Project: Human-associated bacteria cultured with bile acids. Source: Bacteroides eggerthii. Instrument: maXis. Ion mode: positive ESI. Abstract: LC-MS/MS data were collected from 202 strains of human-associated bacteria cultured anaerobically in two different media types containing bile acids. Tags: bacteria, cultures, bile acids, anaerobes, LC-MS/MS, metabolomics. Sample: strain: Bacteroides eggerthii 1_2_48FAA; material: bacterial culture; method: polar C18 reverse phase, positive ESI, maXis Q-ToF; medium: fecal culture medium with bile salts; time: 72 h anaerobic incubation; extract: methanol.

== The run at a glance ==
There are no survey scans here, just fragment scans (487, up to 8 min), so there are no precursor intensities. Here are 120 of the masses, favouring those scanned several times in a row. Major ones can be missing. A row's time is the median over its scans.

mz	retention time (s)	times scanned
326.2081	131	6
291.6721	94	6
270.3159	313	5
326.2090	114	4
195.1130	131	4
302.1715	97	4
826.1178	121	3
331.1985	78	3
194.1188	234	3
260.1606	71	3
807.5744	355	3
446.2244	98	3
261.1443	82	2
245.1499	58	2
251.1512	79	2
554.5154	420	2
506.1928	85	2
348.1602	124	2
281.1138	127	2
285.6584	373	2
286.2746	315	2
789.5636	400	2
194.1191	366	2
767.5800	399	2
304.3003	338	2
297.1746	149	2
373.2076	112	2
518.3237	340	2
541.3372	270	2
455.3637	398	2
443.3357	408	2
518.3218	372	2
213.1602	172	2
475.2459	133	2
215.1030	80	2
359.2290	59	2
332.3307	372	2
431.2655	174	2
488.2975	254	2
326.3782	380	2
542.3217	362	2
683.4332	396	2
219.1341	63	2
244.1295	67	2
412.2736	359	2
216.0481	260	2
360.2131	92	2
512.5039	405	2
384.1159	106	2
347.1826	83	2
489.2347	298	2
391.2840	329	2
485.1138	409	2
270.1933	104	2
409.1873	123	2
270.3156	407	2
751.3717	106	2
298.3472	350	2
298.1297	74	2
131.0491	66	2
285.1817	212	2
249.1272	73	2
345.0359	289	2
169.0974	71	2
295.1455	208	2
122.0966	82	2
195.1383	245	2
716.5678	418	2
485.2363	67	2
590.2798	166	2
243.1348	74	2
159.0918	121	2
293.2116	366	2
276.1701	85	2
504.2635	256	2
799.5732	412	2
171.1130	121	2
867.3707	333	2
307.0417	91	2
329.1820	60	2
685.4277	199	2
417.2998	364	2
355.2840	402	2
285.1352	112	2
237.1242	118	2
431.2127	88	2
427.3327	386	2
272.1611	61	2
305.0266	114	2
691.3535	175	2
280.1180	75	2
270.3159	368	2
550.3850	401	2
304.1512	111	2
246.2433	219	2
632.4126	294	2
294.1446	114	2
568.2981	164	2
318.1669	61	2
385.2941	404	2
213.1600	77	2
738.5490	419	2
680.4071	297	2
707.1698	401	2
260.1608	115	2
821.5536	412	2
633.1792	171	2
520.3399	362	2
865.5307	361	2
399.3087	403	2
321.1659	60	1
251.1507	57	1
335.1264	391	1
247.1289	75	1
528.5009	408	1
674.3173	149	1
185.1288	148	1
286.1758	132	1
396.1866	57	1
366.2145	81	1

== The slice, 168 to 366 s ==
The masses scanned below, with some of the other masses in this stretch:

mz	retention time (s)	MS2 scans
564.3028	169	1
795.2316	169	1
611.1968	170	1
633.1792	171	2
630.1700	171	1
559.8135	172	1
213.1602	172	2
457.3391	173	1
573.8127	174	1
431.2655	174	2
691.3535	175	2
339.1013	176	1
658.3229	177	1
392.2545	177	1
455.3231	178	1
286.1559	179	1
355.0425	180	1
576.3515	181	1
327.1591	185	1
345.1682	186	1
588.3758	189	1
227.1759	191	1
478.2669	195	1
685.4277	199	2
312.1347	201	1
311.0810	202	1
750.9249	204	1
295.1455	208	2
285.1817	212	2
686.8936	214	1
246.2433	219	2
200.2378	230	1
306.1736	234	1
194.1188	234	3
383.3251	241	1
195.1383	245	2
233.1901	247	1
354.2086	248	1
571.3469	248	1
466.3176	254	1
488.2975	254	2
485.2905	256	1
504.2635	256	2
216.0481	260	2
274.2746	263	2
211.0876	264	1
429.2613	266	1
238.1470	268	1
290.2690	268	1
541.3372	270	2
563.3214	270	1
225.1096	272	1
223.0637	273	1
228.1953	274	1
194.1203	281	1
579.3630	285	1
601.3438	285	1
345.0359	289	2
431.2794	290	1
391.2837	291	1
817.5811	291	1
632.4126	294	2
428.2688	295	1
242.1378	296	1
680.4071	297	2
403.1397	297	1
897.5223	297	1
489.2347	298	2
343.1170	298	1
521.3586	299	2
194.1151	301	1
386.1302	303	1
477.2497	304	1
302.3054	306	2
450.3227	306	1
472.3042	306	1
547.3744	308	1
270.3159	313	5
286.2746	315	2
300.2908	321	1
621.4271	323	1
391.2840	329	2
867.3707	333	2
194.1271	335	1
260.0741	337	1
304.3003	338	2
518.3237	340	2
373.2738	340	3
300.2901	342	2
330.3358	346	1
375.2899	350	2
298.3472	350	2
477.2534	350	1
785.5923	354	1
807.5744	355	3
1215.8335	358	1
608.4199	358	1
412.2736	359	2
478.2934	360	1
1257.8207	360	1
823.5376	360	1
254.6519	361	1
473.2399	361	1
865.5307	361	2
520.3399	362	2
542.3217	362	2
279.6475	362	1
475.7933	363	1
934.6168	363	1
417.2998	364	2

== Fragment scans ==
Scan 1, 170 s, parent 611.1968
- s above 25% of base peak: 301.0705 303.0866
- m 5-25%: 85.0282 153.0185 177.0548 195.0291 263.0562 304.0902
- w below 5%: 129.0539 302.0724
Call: [M+H]+ of C28H34O15; a weak lead is Hesperidin, COc1ccc(C2CC(=O)c3c(O)cc(OC4OC(COC5OC(C)C(O)C(O)C5O)C(O)C(O)C4O)cc3O2)cc1O or something close to it. Likely class: Flavonoids.
Assigned peaks:
- 303.0866 C16H15O6+
- 301.0705 C16H13O6+
- 263.0562 C13H11O6+
- 195.0291 C9H7O5+
- 177.0548 C10H9O3+
- 153.0185 C7H5O4+
- 85.0282 C4H5O2+

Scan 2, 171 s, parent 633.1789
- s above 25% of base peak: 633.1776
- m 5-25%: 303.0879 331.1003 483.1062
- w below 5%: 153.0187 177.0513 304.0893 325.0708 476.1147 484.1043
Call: Elutes with scan 1, and the two masses fit one molecule, C28H34O15, as [M+H]+ there and [M+Na]+ here. [M+Na]+ of C28H34O15; probably Hesperidin, COc1ccc(C2CC(=O)c3c(O)cc(OC4OC(COC5OC(C)C(O)C(O)C5O)C(O)C(O)C4O)cc3O2)cc1O or a near isomer. Likely class: Flavonoids.
Assigned peaks:
- 633.1776 C28H34NaO15+ precursor
- 325.0708 C18H13O6+
- 304.0893 C23H12O+•
- 303.0879 C16H15O6+
- 177.0513 C8H10NaO3+
- 153.0187 C7H5O4+
Ranked candidates for C28H34O15 [M+Na]+:
- Hesperidin, COc1ccc(C2CC(=O)c3c(O)cc(OC4OC(COC5OC(C)C(O)C(O)C5O)C(O)C(O)C4O)cc3O2)cc1O: 0.29
- Neohesperidin, COc1ccc(C2CC(=O)c3c(O)cc(OC4OC(CO)C(O)C(O)C4OC4OC(C)C(O)C(O)C4O)cc3O2)cc1O: 0.10
- COc1cc(C2CC(=O)c3c(O)cc(OC4OC(CO)C(O)C(O)C4OC4OC(C)C(O)C(O)C4O)cc3O2)ccc1O: 0.04
- none of these: 0.57

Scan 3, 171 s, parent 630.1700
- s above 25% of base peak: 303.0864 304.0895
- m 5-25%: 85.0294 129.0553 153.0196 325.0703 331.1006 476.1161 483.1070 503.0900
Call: Fragments with one fitting formula: 129.0553 C6H9O3+, 85.0294 C4H5O2+. No confident formula. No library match.

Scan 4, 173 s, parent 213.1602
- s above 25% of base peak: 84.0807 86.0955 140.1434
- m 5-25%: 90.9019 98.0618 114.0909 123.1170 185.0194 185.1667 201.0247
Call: C11H21N2O2+; most likely C11H20N2O2 as [M+H]+. No structure assigned. Likely class: Carboxylic acids and derivatives.
Assigned peaks:
- 140.1434 C9H18N+ (C2H3NO2 lost)
- 123.1170 C9H15+ (C2H6N2O2 lost)
- 114.0909 C6H12NO+ (C5H9NO lost)
- 86.0955 C5H12N+
- 84.0807 C5H10N+

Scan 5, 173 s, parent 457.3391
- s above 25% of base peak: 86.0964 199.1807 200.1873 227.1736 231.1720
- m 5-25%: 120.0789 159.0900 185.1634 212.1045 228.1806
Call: Ion formula probably C23H45N4O5+.
Assigned peaks:
- 231.1720 C14H21N3+•
- 199.1807 C11H23N2O+
- 86.0964 C5H12N+

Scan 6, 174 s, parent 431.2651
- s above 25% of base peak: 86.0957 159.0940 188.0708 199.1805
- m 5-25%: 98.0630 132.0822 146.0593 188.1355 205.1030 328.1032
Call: The ion is C23H35N4O4+.
Assigned peaks:
- 199.1805 C11H23N2O+
- 188.0708 C11H10NO2+
- 146.0593 C9H8NO+
- 86.0957 C5H12N+

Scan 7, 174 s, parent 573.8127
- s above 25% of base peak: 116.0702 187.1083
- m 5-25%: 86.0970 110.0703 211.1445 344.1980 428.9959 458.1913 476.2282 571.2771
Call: Fragments with one fitting formula: 116.0702 C5H10NO2+, 86.0970 C5H12N+. No confident formula. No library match.

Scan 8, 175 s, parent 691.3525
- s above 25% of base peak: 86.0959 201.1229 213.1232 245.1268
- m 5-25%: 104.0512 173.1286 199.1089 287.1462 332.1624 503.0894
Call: Fragments with one fitting formula: 86.0959 C5H12N+. No confident formula. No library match.

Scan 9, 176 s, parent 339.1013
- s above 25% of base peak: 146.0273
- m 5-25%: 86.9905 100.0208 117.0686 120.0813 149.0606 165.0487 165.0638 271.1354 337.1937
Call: C15H19N2O5S+; most likely C15H18N2O5S as [M+H]+. No structure assigned. A better scan would help confirm this.
Assigned peaks:
- 165.0487 C8H9N2S+
- 149.0606 C9H9O2+
- 146.0273 C5H8NO2S+
- 120.0813 C8H10N+
- 100.0208 C4H6NS+
- 86.9905 C3H3OS+

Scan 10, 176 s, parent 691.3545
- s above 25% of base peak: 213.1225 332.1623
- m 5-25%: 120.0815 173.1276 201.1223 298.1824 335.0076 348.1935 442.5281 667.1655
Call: Fragments with one fitting formula: 120.0815 C8H10N+. No confident formula. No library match.

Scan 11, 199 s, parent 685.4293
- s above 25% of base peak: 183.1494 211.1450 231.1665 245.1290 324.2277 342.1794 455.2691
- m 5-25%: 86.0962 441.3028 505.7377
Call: [M+H]+ of C36H56N6O7; a weak lead is CCC(C)C(NC(=O)C(NC(=O)C1CCCN1C(=O)C(Cc1ccccc1)NC(=O)C1CCCN1)C(C)CC)C(=O)NC(C(=O)O)C(C)C or something close to it. Likely class: Polypeptides.
Assigned peaks:
- 455.2691 C27H37NO5+•
- 441.3028 C17H41N6O7+
- 324.2277 C17H30N3O3+
- 245.1290 C14H17N2O2+
- 211.1450 C11H19N2O2+
- 183.1494 C10H19N2O+
- 86.0962 C5H12N+
Ranked candidates for C36H56N6O7 [M+H]+:
- CCC(C)C(NC(=O)C(NC(=O)C1CCCN1C(=O)C(Cc1ccccc1)NC(=O)C1CCCN1)C(C)CC)C(=O)NC(C(=O)O)C(C)C: 0.15
- none of these: 0.85

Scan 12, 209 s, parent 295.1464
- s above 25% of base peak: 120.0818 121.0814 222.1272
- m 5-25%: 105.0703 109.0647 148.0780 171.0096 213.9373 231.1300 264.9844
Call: Ion formula probably C18H19N2O2+. A better scan would help confirm this.

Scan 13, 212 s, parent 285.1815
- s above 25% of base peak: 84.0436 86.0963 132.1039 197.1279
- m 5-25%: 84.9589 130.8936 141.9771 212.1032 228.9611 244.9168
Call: Ion formula probably C14H25N2O4+.
Assigned peaks:
- 212.1032 C11H16O4+•
- 197.1279 C10H17N2O2+ (C4H8O2 lost)
- 86.0963 C5H12N+
- 84.0436 C4H6NO+

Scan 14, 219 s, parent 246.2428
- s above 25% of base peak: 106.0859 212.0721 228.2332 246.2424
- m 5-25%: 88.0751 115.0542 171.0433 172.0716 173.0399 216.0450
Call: The ion is C14H32NO2+.

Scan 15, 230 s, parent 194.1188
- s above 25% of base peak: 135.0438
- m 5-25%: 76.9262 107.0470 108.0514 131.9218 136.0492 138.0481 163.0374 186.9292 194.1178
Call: Ion formula probably C11H16NO2+.
Assigned peaks:
- 194.1178 C11H16NO2+ precursor
- 135.0438 C8H7O2+ (C3H9N lost)

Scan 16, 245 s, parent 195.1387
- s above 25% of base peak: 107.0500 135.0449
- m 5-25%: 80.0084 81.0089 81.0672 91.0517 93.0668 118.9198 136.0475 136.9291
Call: Ion formula probably C12H19O2+. Some main peaks are unassigned, so the spectrum may be mixed.

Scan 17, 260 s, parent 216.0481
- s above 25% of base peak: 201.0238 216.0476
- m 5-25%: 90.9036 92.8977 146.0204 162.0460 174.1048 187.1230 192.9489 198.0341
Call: C12H10NOS+; most likely C12H9NOS as [M+H]+. No structure assigned.

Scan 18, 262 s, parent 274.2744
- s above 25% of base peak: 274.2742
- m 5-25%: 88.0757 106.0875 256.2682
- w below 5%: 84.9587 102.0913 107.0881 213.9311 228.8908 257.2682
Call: The ion is C16H36NO2+.

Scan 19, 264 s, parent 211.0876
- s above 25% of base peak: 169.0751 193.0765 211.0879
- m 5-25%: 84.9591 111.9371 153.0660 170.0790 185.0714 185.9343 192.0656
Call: C13H11N2O+; most likely C13H10N2O as [M+H]+. No structure assigned.
Assigned peaks:
- 211.0879 C13H11N2O+ precursor
- 193.0765 C13H9N2+ (H2O lost)
- 185.0714 C11H9N2O+ (C2H2 lost)
- 169.0751 C11H9N2+ (C2H2O lost)
Ranked candidates for C13H10N2O [M+H]+:
- 1-acetyl beta carboline, CC(=O)c1nccc2c1[nH]c1ccccc12: 0.35
- none of these: 0.65

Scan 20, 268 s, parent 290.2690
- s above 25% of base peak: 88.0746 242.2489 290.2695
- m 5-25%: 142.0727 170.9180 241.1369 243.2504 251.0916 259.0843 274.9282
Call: The ion is C16H36NO3+.
Assigned peaks:
- 290.2695 C16H36NO3+ precursor
- 242.2489 C15H32NO+ (CH4O2 lost)
- 88.0746 C4H10NO+

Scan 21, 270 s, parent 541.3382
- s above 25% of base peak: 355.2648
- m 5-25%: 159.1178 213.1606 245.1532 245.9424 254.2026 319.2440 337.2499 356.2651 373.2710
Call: The ion is C29H49O9+. A better scan would help confirm this. Some main peaks are unassigned, so the spectrum may be mixed.

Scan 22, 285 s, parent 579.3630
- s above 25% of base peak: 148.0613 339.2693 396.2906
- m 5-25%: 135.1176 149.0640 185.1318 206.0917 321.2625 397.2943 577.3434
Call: Ion formula probably C31H51N2O8+. A better scan would help confirm this.
Assigned peaks:
- 396.2906 C26H38NO2+
- 339.2693 C24H35O+
- 321.2625 C17H37O5+
- 185.1318 C14H17+
- 148.0613 C5H10NO4+
- 135.1176 C10H15+

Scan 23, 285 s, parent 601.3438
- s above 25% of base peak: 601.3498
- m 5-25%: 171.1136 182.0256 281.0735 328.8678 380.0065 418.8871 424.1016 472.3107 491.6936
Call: Ion formula probably C31H50N2NaO8+. This ion alone may not settle the call.

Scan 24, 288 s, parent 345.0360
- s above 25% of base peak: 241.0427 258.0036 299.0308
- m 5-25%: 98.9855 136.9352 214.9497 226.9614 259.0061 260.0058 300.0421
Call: C16H13N2O3S2+; most likely C16H12N2O3S2 as [M+H]+. No structure assigned. A better scan would help confirm this.
Assigned peaks:
- 299.0308 C15H11N2OS2+ (CH2O2 lost)
- 258.0036 C13H8NOS2+ (C3H5NO2 lost)
- 241.0427 C13H9N2OS+
- 136.9352 C2HO3S2+

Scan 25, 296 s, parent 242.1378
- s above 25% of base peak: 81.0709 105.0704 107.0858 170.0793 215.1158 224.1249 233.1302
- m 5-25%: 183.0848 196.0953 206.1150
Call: Ion formula probably C12H20NO4+. A better scan would help confirm this.

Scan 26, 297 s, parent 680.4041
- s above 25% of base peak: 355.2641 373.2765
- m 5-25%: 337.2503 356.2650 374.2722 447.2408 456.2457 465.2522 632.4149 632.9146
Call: Ion formula probably C36H58NO11+. A better scan would help confirm this.
Assigned peaks:
- 456.2457 C19H38NO11+
- 373.2765 C27H35N+•
- 355.2641 C24H35O2+
- 337.2503 C24H33O+

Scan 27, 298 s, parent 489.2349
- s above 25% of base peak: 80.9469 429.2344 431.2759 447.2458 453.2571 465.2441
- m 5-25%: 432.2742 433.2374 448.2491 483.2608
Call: Losses from the precursor: HCl to 453.2571. No confident formula. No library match.

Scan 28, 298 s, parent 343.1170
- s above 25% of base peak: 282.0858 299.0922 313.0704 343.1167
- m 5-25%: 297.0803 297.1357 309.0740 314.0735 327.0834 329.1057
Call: C19H19O6+; most likely C19H18O6 as [M+H]+. No structure assigned.
Assigned peaks:
- 343.1167 C19H19O6+ precursor
- 313.0704 C17H13O6+ (C2H6 lost)
- 309.0740 C18H13O5+
- 299.0922 C17H15O5+ (C2H4O lost)

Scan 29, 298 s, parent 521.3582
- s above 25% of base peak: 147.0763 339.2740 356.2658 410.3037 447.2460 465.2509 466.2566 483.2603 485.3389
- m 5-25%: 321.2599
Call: Ion formula probably C29H49N2O6+. Some main peaks are unassigned, so the spectrum may be mixed.

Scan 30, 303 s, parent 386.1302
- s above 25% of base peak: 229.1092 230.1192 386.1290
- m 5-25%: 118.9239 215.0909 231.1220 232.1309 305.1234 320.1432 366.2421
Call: The ion is C18H20N5O3S+. A better scan would help confirm this.

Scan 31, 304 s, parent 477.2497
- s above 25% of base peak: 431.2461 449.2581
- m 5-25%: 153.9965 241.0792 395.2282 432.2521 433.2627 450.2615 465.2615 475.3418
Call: Ion formula probably C27H33N4O4+.

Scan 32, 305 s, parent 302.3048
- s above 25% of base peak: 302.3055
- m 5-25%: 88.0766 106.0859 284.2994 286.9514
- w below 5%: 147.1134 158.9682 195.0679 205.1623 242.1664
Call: Ion formula probably C18H40NO2+.

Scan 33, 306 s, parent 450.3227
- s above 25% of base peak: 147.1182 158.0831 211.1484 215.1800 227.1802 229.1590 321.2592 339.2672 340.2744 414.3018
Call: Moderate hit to glycodeoxycholic acid, CC(CCC(=O)NCC(=O)O)C1CCC2C3CCC4CC(O)CCC4(C)C3CC(O)C12C; C26H43NO5 as [M+H]+. The formula is firmer than the structure. Class: Steroids and steroid derivatives.
Assigned peaks:
- 414.3018 C26H40NO3+ (2 H2O lost)
- 340.2744 C24H36O+•
- 339.2672 C24H35O+
- 321.2592 C24H33+
- 229.1590 C16H21O+
- 227.1802 C17H23+
- 215.1800 C16H23+
- 211.1484 C16H19+

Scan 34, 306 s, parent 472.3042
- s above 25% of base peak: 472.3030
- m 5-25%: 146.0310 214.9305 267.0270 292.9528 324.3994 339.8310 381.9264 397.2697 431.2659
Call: Comes out with scan 33, and together they fit one molecule, C26H43NO5, as [M+H]+ there and [M+Na]+ here. [M+Na]+ of C26H43NO5; a weak lead is glycodeoxycholic acid, CC(CCC(=O)NCC(=O)O)C1CCC2C3CCC4CC(O)CCC4(C)C3CC(O)C12C or something close to it.

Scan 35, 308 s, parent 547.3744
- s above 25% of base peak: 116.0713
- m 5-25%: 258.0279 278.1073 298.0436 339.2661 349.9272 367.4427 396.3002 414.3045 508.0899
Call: Ion formula probably C31H51N2O6+.
Assigned peaks:
- 414.3045 C29H38N2+•
- 116.0713 C5H10NO2+

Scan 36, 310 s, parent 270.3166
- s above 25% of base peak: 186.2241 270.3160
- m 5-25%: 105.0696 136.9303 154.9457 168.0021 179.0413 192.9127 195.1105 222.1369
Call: Ion formula probably C18H40N+. Some main peaks are unassigned, so the spectrum may be mixed.

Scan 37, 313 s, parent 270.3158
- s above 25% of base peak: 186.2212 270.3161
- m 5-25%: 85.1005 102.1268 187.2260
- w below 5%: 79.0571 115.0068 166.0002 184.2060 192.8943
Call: The ion is C18H40N+. Likely class: Organonitrogen compounds. A better scan would help confirm this.
Assigned peaks:
- 270.3161 C18H40N+ precursor
- 186.2212 C12H28N+ (C6H12 lost)
- 184.2060 C12H26N+ (C6H14 lost)
- 102.1268 C6H16N+
- 85.1005 C6H13+

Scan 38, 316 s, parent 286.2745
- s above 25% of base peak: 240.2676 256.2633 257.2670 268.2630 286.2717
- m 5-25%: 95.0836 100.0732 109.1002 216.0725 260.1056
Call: C17H36NO2+; most likely C17H35NO2 as [M+H]+. No structure assigned.

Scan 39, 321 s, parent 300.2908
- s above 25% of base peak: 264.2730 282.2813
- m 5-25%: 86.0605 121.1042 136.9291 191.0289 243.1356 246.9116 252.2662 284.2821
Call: The ion is C18H38NO2+.

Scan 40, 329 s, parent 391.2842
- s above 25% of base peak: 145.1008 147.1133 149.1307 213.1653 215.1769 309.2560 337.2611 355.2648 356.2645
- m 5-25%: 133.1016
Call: The ion is C24H39O4+. Likely class: Steroids and steroid derivatives. A better scan would help confirm this.
Assigned peaks:
- 355.2648 C24H35O2+ (2 H2O lost)
- 309.2560 C23H33+
- 145.1008 C11H13+
- 133.1016 C10H13+
Ranked candidates for C24H38O4 [M+H]+:
- 12-Ketolithocholic acid, CC(CCC(=O)O)C1CCC2C3CCC4CC(O)CCC4(C)C3CC(=O)C12C: 0.24
- 3a,7k-chenodeoxy-cholic-acid, CC(CCC(=O)O)C1CCC2C3C(=O)CC4CC(O)CCC4(C)C3CCC12C: 0.06
- CC(CCC(=O)O)C1CCC2C3CC(=O)C4CC(O)CCC4(C)C3CCC12C: 0.04
- 3beta-Hydroxy-11-oxo-5beta-cholan-24-oic Acid, CC(CCC(=O)O)C1CCC2C3CCC4CC(O)CCC4(C)C3C(=O)CC12C: 0.04
- none of these: 0.62

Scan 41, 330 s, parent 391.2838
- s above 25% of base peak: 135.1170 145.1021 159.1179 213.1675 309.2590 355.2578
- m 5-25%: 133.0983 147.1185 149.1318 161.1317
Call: Tentatively 12-Ketolithocholic acid, CC(CCC(=O)O)C1CCC2C3CCC4CC(O)CCC4(C)C3CC(=O)C12C (C24H38O4, [M+H]+).

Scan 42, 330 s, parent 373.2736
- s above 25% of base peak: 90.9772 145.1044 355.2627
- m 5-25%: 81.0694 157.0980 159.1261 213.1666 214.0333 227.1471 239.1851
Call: The ion is C24H37O3+. Some main peaks are unassigned, so the spectrum may be mixed.

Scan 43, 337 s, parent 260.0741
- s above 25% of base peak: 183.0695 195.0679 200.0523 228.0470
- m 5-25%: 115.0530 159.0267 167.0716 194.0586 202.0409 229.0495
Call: C14H14NO2S+; most likely C14H13NO2S as [M+H]+. No structure assigned. A better scan would help confirm this.
Assigned peaks:
- 228.0470 C13H10NOS+ (CH4O lost)
- 200.0523 C12H10NS+ (C2H4O2 lost)
- 195.0679 C13H9NO+•
- 159.0267 C10H7S+
Ranked candidates for C14H13NO2S [M+H]+:
- methyl 2-benzyl-4-sulfanylidene-1H-pyridine-3-carboxylate, COC(=O)c1c(Cc2ccccc2)[nH]ccc1=S: 0.04
- COC(=O)c1sc2c(c1N)CCc1ccccc1-2: 0.03
- 3,7-dimethoxy-10H-phenothiazine, COc1ccc2c(c1)Sc1cc(OC)ccc1N2: 0.03
- none of these: 0.90

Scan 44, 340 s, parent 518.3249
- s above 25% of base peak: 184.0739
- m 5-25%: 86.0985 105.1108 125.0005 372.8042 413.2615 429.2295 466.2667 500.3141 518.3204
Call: A weak lead: LPC 18:3, C26H48NO7P, [M+H]+.
Assigned peaks:
- 518.3204 C26H49NO7P+ precursor
- 500.3141 C26H47NO6P+ (H2O lost)
- 429.2295 C21H36NO6P+•
- 184.0739 C5H15NO4P+
- 125.0005 C2H6O4P+

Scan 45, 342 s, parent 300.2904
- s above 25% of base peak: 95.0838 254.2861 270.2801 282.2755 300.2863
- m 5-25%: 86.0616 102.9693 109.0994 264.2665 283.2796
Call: Losses from the precursor: CH2O to 270.2801. No confident formula. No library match.

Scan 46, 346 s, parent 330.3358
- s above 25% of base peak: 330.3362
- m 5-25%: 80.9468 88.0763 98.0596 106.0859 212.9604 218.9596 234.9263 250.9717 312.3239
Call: Ion formula probably C20H44NO2+.

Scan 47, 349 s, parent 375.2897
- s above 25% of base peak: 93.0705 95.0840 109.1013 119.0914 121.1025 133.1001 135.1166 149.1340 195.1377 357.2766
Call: [M+H-H2O]+ of C24H40O4; probably ChenoDeoxyCholic acid, CC(CCC(=O)O)C1CCC2C3C(O)CC4CC(O)CCC4(C)C3CCC12C or a near isomer.

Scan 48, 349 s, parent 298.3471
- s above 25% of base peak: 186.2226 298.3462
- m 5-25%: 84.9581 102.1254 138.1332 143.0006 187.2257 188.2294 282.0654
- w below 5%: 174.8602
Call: The ion is C20H44N+.

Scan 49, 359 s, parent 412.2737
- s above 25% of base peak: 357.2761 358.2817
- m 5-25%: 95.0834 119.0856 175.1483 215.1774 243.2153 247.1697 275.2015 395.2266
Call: Fragments with one fitting formula: 119.0856 C9H11+. No confident formula. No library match.

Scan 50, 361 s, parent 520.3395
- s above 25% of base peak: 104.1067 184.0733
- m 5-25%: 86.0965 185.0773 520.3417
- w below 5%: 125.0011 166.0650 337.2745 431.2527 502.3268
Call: Fragments are those of a lysophosphatidylcholine. Mass fits LPC 18:2, C26H50NO7P, as [M+H]+.
Assigned peaks:
- 520.3417 C26H51NO7P+ precursor
- 502.3268 C26H49NO6P+ (H2O lost)
- 431.2527 C22H40O6P+ (C4H11NO lost)
- 184.0733 C5H15NO4P+
- 104.1067 C5H14NO+
- 86.0965 C5H12N+

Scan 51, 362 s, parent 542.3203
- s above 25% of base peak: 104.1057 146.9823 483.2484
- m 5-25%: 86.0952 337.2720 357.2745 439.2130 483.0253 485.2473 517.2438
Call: Elutes with scan 50, and together they fit one molecule, C26H50NO7P, as [M+H]+ there and [M+Na]+ here. From this scan alone: A weak lead: LPC 20:5, C28H48NO7P, [M+H]+. A better scan would help confirm this.
Assigned peaks:
- 483.2484 C25H40O7P+ (C3H9N lost)
- 439.2130 C22H34NO6P+•
- 337.2720 C21H37O3+

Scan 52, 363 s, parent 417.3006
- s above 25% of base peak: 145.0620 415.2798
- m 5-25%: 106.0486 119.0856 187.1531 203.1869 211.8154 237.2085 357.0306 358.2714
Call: Fragments with one fitting formula: 119.0856 C9H11+. No confident formula. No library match.

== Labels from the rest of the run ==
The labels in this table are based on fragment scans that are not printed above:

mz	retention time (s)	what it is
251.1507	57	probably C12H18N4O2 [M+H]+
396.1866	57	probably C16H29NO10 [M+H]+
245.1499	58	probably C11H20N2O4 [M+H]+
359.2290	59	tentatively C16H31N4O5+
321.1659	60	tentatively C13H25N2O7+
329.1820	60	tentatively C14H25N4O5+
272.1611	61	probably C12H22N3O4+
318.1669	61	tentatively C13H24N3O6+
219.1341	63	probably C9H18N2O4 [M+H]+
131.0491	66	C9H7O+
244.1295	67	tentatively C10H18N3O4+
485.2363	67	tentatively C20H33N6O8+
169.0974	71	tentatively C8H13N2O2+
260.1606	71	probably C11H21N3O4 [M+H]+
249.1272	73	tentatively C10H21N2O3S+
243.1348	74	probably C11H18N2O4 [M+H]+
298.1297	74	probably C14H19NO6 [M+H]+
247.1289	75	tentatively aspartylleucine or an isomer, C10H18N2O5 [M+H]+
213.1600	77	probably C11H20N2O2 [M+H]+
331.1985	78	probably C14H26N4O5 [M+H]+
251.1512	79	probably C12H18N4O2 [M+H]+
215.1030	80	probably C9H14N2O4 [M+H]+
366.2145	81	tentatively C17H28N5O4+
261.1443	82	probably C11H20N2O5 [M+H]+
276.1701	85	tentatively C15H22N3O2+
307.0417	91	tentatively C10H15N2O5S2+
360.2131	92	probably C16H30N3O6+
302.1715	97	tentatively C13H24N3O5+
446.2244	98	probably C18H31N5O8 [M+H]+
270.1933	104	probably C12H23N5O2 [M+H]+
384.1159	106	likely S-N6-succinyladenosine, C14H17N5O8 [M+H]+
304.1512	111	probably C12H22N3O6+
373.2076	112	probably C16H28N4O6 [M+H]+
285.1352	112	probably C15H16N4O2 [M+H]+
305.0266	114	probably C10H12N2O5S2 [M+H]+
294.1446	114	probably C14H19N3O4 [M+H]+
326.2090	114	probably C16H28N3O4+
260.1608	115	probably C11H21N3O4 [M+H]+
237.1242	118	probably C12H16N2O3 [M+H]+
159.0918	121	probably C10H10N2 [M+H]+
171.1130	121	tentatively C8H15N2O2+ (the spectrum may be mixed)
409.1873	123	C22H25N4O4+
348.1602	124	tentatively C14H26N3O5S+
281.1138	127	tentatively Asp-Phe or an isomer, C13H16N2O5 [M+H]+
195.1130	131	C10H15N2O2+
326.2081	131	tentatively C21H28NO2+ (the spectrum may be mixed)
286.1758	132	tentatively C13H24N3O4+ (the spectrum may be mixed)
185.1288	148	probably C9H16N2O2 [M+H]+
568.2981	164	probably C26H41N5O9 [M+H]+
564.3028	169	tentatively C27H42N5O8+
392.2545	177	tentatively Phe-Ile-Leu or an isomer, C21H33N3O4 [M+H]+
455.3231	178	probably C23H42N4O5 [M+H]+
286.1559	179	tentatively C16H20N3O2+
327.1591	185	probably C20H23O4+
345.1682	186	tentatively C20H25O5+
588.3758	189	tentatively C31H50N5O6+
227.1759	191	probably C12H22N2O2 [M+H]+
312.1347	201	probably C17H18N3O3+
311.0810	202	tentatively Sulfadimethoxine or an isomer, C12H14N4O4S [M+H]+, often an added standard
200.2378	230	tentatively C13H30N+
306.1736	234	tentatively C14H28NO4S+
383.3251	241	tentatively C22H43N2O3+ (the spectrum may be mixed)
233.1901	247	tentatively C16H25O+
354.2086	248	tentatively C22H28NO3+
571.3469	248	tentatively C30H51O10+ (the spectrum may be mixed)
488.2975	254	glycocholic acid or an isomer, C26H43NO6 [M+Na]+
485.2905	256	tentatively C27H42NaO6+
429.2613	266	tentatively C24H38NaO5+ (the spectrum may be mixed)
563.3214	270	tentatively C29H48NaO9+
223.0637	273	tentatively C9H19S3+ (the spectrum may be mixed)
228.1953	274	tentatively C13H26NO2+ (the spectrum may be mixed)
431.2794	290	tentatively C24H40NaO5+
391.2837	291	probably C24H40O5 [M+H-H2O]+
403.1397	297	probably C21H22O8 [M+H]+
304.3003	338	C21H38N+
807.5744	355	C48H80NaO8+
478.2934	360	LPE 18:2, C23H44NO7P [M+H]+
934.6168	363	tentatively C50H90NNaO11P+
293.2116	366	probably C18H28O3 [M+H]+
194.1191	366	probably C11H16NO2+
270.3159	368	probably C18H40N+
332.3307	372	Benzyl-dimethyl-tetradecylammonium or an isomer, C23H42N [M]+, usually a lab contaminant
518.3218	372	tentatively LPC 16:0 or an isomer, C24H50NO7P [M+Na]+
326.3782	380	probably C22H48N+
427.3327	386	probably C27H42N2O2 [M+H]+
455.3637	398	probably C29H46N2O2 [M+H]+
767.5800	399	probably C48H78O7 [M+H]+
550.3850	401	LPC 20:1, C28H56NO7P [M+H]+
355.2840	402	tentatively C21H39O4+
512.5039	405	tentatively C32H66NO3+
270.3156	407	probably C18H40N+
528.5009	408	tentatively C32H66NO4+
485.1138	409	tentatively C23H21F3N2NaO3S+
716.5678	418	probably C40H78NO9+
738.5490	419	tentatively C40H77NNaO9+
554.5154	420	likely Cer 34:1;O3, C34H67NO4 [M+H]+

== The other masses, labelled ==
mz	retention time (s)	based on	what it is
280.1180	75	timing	probably [M+H-H2O]+ of the molecule that gives 298.1297 (C14H19NO6)
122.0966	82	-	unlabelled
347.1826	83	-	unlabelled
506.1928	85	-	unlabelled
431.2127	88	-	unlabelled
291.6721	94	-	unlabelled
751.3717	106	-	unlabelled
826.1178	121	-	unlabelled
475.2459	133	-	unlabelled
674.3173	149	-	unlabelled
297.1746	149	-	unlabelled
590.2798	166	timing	probably [M+Na]+ of the molecule that gives 568.2981 (C26H41N5O9)
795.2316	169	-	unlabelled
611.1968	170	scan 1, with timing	probably [M+H]+ of the molecule that gives 633.1792 (likely Hesperidin or an isomer)
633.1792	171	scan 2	likely Hesperidin or an isomer, C28H34O15 [M+Na]+
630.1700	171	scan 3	unlabelled
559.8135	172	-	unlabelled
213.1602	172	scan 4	probably C11H20N2O2 [M+H]+
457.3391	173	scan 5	tentatively C23H45N4O5+
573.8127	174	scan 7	unlabelled
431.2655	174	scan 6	C23H35N4O4+
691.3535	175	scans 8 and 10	unlabelled
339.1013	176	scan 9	probably C15H18N2O5S [M+H]+
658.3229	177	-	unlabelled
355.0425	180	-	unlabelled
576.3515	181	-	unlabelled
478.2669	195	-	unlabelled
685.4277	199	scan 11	tentatively CCC(C)C(NC(=O)C(NC(=O)C1CCCN1C(=O)C(Cc1ccccc1)NC(=O)C1CCCN1)C(C)CC)C(=O)NC(C(=O)O)C(C)C or an isomer, C36H56N6O7 [M+H]+
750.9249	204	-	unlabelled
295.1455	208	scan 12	tentatively C18H19N2O2+
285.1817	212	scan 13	tentatively C14H25N2O4+
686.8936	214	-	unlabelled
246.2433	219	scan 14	probably C14H32NO2+
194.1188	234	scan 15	tentatively C11H16NO2+
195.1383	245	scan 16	tentatively C12H19O2+ (the spectrum may be mixed)
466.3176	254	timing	probably [M+H]+ of the molecule that gives 488.2975 (glycocholic acid or an isomer)
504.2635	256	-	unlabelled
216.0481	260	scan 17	probably C12H9NOS [M+H]+
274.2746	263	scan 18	probably C16H36NO2+
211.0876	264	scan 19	probably C13H10N2O [M+H]+
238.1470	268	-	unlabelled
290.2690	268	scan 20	C16H36NO3+
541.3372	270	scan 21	probably C29H49O9+ (the spectrum may be mixed)
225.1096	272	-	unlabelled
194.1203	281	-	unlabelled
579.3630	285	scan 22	tentatively C31H51N2O8+
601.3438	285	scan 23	tentatively C31H50N2NaO8+
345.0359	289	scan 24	probably C16H12N2O3S2 [M+H]+
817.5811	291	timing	probably [2M+H]+ of the molecule that gives 391.2837 (C24H40O5)
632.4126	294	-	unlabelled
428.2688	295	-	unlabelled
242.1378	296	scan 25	tentatively C12H20NO4+
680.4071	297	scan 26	tentatively C36H58NO11+
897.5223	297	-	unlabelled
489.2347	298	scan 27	unlabelled
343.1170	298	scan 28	probably C19H18O6 [M+H]+
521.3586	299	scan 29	tentatively C29H49N2O6+ (the spectrum may be mixed)
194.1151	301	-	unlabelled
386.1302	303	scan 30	probably C18H20N5O3S+
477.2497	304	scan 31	tentatively C27H33N4O4+
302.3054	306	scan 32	tentatively C18H40NO2+
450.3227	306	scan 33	tentatively glycodeoxycholic acid or an isomer, C26H43NO5 [M+H]+
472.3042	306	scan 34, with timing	probably [M+Na]+ of the molecule that gives 450.3227 (tentatively glycodeoxycholic acid or an isomer)
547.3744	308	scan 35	tentatively C31H51N2O6+
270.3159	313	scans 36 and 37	tentatively C18H40N+ (the spectrum may be mixed)
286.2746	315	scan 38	probably C17H35NO2 [M+H]+
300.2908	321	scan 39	probably C18H38NO2+
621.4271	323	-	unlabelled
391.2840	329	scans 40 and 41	tentatively 12-Ketolithocholic acid, C24H38O4 [M+H]+
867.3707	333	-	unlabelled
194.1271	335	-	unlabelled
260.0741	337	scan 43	probably C14H13NO2S [M+H]+
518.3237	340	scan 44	tentatively LPC 18:3, C26H48NO7P [M+H]+
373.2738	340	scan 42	probably C24H37O3+ (the spectrum may be mixed)
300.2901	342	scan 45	unlabelled
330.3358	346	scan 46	tentatively C20H44NO2+
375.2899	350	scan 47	likely ChenoDeoxyCholic acid or an isomer, C24H40O4 [M+H-H2O]+
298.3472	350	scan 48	probably C20H44N+
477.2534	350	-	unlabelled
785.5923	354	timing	probably [2M+H]+ of the molecule that gives 375.2899 (likely ChenoDeoxyCholic acid or an isomer)
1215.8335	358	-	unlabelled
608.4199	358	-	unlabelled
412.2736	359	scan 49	unlabelled
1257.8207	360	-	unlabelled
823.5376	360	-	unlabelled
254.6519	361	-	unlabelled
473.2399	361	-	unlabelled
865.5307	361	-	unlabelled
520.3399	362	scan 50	LPC 18:2, C26H50NO7P [M+H]+
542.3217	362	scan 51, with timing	tentatively LPC 20:5, C28H48NO7P [M+H]+, though it may just be [M+Na]+ of the molecule that gives 520.3399 (LPC 18:2)
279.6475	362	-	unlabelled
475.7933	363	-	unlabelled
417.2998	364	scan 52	unlabelled
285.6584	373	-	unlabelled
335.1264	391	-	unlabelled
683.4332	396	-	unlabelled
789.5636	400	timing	probably [M+Na]+ of the molecule that gives 767.5800 (C48H78O7)
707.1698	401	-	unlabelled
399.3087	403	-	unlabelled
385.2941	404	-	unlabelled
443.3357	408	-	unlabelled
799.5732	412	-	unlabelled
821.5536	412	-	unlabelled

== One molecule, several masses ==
- At 74 s, 2 masses probably come from one molecule, C14H19NO6: 298.1297 [M+H]+ and 280.1180 [M+H-H2O]+.
- At 164 s, 2 masses probably come from one molecule, C26H41N5O9: 568.2981 [M+H]+ and 590.2798 [M+Na]+.
- At 171 s, 2 masses probably come from one molecule, likely Hesperidin or an isomer (C28H34O15): 633.1792 [M+Na]+ and 611.1968 [M+H]+.
- At 254 s, 2 masses probably come from one molecule, glycocholic acid or an isomer (C26H43NO6): 488.2975 [M+Na]+ and 466.3176 [M+H]+.
- At 291 s, 2 masses probably come from one molecule, C24H40O5: 391.2837 [M+H-H2O]+ and 817.5811 [2M+H]+.
- At 306 s, 2 masses probably come from one molecule, tentatively glycodeoxycholic acid or an isomer (C26H43NO5): 450.3227 [M+H]+ and 472.3042 [M+Na]+.
- At 350 s, 2 masses probably come from one molecule, likely ChenoDeoxyCholic acid or an isomer (C24H40O4): 375.2899 [M+H-H2O]+ and 785.5923 [2M+H]+.
- At 399 s, 2 masses probably come from one molecule, C48H78O7: 767.5800 [M+H]+ and 789.5636 [M+Na]+.